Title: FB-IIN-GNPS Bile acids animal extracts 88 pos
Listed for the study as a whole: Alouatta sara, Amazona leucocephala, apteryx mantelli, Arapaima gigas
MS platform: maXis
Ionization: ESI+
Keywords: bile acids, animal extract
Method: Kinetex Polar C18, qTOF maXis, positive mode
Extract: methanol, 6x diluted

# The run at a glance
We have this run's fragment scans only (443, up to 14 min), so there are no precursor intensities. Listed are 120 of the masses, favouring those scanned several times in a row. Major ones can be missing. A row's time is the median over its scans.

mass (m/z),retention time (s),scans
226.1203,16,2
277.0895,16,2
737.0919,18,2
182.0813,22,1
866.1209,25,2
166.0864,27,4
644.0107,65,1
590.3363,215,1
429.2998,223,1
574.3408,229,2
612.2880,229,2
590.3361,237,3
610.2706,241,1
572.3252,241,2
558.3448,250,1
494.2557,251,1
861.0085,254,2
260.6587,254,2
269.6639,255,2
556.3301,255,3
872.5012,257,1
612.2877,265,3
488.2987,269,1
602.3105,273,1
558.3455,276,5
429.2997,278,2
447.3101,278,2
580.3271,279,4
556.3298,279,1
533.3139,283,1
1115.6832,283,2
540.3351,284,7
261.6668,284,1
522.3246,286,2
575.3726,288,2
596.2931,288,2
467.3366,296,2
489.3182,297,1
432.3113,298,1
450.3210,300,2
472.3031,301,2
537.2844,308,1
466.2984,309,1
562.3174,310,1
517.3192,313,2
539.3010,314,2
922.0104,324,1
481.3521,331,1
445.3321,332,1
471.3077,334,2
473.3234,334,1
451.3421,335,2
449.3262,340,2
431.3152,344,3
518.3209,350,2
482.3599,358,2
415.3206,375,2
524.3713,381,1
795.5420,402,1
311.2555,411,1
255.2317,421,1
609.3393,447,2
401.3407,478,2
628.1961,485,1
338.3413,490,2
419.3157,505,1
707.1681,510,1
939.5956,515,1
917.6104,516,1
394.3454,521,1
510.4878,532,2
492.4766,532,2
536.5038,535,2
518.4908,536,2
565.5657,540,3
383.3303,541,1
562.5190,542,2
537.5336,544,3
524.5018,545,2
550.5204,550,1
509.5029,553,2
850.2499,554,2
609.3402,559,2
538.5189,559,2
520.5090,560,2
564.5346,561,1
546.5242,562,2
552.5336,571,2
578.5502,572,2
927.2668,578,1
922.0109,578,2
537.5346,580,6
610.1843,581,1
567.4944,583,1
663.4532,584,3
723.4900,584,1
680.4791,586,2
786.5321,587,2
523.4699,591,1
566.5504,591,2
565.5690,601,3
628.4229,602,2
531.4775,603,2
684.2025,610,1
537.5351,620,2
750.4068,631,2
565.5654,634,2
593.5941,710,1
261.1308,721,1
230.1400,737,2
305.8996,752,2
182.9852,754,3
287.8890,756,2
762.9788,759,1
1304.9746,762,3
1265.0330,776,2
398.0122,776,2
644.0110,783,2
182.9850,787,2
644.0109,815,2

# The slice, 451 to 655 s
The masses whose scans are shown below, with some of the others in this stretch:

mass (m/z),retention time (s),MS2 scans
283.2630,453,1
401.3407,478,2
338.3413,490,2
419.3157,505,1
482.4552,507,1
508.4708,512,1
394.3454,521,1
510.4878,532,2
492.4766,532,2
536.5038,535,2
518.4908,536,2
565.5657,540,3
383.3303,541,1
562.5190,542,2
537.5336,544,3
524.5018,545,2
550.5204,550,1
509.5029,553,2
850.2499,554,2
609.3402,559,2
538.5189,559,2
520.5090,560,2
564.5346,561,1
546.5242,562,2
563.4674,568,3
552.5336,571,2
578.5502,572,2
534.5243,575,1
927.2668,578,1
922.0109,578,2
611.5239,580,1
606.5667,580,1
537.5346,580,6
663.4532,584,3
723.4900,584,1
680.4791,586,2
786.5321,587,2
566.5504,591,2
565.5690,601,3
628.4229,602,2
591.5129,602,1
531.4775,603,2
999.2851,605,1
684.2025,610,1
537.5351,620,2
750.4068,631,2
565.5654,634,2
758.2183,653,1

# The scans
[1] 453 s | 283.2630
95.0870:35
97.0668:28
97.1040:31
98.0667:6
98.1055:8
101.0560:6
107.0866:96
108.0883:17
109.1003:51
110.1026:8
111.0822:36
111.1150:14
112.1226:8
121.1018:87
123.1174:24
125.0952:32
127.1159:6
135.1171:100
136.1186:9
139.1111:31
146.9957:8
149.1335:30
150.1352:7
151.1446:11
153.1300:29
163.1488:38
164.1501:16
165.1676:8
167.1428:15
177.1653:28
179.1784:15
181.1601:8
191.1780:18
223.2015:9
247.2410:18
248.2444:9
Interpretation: Ion formula probably C18H35O2+. The call may need more than this one scan.

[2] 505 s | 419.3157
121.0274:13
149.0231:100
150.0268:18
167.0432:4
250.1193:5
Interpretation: Ion C26H43O4+, likely [M+H]+ of C26H42O4; structure open. Likely class: Benzene and substituted derivatives.
Assigned peaks:
  149.0231 = C8H5O3+

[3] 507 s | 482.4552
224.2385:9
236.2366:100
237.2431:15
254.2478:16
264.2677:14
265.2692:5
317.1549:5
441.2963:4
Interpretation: Tentative formulas, best first: C30H60NO3+, score 0.34. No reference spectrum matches.

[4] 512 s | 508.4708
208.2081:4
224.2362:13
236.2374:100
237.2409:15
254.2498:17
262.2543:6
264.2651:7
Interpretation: A weak lead: Cer 32:2;O2, C32H61NO3, [M+H]+.
Assigned peaks:
  236.2374 = C16H30N+

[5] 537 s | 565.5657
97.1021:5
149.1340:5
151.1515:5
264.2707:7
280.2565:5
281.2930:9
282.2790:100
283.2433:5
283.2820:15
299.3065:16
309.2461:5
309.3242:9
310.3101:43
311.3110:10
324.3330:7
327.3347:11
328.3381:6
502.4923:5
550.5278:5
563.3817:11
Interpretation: Ion C36H73N2O2+, likely [M+H]+ of C36H72N2O2; structure open. This scan alone may not settle the call.
Structure candidates for C36H72N2O2 [M+H]+, most likely first:
  N-[2-(hexadecanoylamino)ethyl]octadecanamide, CCCCCCCCCCCCCCCCCC(=O)NCCNC(=O)CCCCCCCCCCCCCCC: 9%
  CCCCCCCCCCCCCCCCCC(=O)N(CCN)C(=O)CCCCCCCCCCCCCCC (in silico): 3%
  none of these: 88%
Assigned peaks:
  310.3101 = C20H40NO+
  299.3065 = C18H39N2O+
  282.2790 = C18H36NO+
  97.1021 = C7H13+

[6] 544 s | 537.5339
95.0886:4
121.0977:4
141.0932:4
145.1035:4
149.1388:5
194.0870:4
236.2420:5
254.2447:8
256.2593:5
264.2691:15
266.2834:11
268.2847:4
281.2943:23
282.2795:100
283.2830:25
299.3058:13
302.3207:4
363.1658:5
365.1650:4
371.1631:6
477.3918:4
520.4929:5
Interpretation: [M+H]+ of C34H68N2O2; a weak lead is N-[2-(hexadecanoylamino)ethyl]hexadecanamide, CCCCCCCCCCCCCCCC(=O)NCCNC(=O)CCCCCCCCCCCCCCC or something close to it. This scan alone may not settle the call.
Assigned peaks:
  299.3058 = C18H39N2O+
  282.2795 = C18H36NO+
  281.2943 = C18H37N2+
  266.2834 = C18H36N+
  264.2691 = C18H34N+

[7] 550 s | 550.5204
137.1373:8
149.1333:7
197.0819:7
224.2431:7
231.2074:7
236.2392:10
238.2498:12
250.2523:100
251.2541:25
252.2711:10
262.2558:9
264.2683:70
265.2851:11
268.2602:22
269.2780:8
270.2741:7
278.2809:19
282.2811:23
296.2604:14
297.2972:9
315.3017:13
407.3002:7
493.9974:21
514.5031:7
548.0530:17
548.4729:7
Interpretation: Probably Cer 35:2;O2, C35H67NO3, as [M+H]+.

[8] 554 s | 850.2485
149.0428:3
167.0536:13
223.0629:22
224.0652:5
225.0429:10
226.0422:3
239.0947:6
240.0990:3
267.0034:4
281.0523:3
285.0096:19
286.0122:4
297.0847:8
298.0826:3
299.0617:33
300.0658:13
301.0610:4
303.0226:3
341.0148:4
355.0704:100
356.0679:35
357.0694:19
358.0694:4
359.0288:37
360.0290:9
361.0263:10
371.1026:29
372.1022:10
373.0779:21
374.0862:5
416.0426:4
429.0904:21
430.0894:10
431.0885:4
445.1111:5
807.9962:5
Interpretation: Reads as siloxane background ion.

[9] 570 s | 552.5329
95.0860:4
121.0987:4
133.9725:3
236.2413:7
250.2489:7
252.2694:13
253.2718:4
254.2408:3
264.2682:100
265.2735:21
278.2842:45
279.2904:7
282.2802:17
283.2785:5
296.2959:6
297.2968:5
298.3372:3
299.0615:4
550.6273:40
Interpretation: Cer 35:1;O2, C35H69NO3, [M+H]+; ceramide by its class-specific fragments. Only the total of carbons and double bonds is known.
Assigned peaks:
  278.2842 = C19H36N+
  264.2682 = C18H34N+
  252.2694 = C17H34N+
  95.0860 = C7H11+

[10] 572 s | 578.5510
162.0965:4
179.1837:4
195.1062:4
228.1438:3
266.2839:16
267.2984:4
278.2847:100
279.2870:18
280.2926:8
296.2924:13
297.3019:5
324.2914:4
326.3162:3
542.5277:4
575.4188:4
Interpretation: A weak lead: Cer 37:2;O2, C37H71NO3, [M+H]+.
Assigned peaks:
  278.2847 = C19H36N+
  266.2839 = C18H36N+

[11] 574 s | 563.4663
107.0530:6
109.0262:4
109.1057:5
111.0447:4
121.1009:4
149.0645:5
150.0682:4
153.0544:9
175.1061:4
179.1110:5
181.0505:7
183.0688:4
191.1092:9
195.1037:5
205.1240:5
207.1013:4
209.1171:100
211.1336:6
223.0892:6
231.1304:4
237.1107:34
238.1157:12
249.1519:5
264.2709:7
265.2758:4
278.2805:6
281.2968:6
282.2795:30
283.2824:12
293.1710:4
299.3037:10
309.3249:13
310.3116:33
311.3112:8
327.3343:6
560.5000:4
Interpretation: Ion formula probably C35H63O5+. The call may need more than this one scan.

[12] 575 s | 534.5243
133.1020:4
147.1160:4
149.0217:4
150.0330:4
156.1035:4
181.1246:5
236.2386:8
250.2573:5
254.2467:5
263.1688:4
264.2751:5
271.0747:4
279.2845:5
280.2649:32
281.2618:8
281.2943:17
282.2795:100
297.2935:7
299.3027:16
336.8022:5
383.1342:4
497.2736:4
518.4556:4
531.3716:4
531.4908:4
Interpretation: Elutes with scan 9, and together they fit one molecule, C35H69NO3, as [M+H]+ there and [M+H-H2O]+ here. The ion is then C35H68NO2+.
Assigned peaks:
  282.2795 = C18H36NO+
  133.1020 = C10H13+

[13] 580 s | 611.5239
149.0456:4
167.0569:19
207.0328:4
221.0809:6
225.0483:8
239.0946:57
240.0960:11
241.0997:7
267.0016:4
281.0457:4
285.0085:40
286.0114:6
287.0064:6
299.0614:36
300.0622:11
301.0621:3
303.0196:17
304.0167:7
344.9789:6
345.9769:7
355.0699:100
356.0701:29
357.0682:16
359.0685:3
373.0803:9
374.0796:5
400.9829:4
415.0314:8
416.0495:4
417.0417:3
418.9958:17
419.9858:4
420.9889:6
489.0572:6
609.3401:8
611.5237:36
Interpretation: Reads as siloxane background ion.

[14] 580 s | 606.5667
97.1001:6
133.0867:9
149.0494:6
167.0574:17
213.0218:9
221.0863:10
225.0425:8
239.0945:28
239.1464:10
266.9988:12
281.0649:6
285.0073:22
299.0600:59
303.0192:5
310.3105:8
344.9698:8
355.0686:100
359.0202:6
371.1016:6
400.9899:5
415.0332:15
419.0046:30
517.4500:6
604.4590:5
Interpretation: Reads as siloxane background ion.

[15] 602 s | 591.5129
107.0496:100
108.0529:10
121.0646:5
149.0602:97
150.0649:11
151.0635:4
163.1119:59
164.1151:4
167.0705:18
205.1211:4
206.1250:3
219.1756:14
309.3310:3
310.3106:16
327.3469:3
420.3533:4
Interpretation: Tentative formulas, best first: C41H67O2+, score 0.81. Assuming C41H67O2+: fragment formulas: 163.1119 C11H15O+, 149.0602 C9H9O2+, 121.0646 C8H9O+, 107.0496 C7H7O+. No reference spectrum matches.

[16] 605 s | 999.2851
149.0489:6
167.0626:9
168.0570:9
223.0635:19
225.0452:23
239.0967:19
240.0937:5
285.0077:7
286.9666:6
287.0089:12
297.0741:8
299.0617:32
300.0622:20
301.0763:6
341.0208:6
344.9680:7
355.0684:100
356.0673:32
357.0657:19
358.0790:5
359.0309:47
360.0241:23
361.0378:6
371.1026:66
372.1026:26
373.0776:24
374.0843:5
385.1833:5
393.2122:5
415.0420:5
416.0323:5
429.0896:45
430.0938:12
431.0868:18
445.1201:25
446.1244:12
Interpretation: Reads as siloxane background ion.

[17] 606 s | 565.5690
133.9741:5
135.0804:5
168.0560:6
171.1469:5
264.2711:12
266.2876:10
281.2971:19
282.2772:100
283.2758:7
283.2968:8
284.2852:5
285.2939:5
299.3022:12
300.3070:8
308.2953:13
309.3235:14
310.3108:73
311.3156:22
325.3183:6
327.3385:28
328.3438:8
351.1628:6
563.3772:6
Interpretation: Fragments with one fitting formula: 168.0560 C10H6N3+, 135.0804 C9H11O+. Formula: undetermined. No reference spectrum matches.

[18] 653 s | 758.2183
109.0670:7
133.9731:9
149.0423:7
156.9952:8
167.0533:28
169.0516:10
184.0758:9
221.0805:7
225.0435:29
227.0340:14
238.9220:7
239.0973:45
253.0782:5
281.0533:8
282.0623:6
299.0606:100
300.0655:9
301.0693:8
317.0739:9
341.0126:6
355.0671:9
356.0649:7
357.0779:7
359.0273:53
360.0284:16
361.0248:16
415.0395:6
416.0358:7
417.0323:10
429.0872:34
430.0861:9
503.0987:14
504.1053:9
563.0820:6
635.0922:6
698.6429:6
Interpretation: Reads as siloxane background ion.

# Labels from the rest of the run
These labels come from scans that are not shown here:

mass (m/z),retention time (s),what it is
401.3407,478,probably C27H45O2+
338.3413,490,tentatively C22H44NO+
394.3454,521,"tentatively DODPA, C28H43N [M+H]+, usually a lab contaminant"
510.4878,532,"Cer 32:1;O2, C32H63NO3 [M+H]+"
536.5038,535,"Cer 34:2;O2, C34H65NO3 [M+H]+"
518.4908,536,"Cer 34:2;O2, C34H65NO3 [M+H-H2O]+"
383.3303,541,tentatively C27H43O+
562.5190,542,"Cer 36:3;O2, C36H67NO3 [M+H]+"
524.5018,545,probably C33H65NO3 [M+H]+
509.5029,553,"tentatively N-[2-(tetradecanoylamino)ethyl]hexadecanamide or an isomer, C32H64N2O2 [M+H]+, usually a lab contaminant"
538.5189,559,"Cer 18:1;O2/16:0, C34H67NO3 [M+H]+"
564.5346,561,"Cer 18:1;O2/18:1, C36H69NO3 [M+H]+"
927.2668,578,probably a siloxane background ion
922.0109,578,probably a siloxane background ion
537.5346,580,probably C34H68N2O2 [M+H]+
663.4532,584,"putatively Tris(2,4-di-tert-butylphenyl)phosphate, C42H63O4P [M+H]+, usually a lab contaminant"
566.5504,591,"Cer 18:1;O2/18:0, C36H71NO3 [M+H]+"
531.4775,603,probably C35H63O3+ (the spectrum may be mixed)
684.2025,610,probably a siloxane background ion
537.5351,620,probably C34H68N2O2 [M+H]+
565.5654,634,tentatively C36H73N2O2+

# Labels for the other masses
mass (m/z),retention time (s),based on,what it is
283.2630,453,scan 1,tentatively C18H35O2+
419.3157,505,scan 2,probably C26H42O4 [M+H]+
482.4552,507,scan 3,unknown
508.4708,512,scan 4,"tentatively Cer 32:2;O2, C32H61NO3 [M+H]+"
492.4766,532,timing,probably [M+H-H2O]+ of the molecule that gives 510.4878 (Cer 32:1;O2)
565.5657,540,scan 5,probably C36H72N2O2 [M+H]+
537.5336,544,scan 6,"tentatively N-[2-(hexadecanoylamino)ethyl]hexadecanamide or an isomer, C34H68N2O2 [M+H]+, usually a lab contaminant"
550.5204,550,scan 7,"likely Cer 35:2;O2, C35H67NO3 [M+H]+"
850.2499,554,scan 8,probably a siloxane background ion
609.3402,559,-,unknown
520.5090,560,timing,probably [M+H-H2O]+ of the molecule that gives 538.5189 (Cer 18:1;O2/16:0)
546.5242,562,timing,probably [M+H-H2O]+ of the molecule that gives 564.5346 (Cer 18:1;O2/18:1)
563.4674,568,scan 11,tentatively C35H63O5+
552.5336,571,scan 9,"Cer 35:1;O2, C35H69NO3 [M+H]+"
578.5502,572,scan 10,"tentatively Cer 37:2;O2, C37H71NO3 [M+H]+"
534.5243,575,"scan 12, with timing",probably [M+H-H2O]+ of the molecule that gives 552.5336 (Cer 35:1;O2)
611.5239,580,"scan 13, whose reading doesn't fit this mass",unknown
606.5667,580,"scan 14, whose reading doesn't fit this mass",unknown
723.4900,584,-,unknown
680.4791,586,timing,"probably [M+NH4]+ of the molecule that gives 663.4532 (putatively Tris(2,4-di-tert-butylphenyl)phosphate), usually a lab contaminant"
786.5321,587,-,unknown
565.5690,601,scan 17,unknown
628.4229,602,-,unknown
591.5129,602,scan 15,unknown
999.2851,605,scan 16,probably a siloxane background ion
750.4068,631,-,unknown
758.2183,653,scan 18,probably a siloxane background ion

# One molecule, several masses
- At 532 s, 2 masses probably come from one molecule, Cer 32:1;O2 (C32H63NO3): 510.4878 [M+H]+ and 492.4766 [M+H-H2O]+.
- At 559 s, 2 masses probably come from one molecule, Cer 18:1;O2/16:0 (C34H67NO3): 538.5189 [M+H]+ and 520.5090 [M+H-H2O]+.
- At 561 s, 2 masses probably come from one molecule, Cer 18:1;O2/18:1 (C36H69NO3): 564.5346 [M+H]+ and 546.5242 [M+H-H2O]+.
- At 571 s, 2 masses probably come from one molecule, Cer 35:1;O2 (C35H69NO3): 552.5336 [M+H]+ and 534.5243 [M+H-H2O]+.
- At 584 s, 2 masses probably come from one molecule, putatively Tris(2,4-di-tert-butylphenyl)phosphate (C42H63O4P), usually a lab contaminant: 663.4532 [M+H]+ and 680.4791 [M+NH4]+.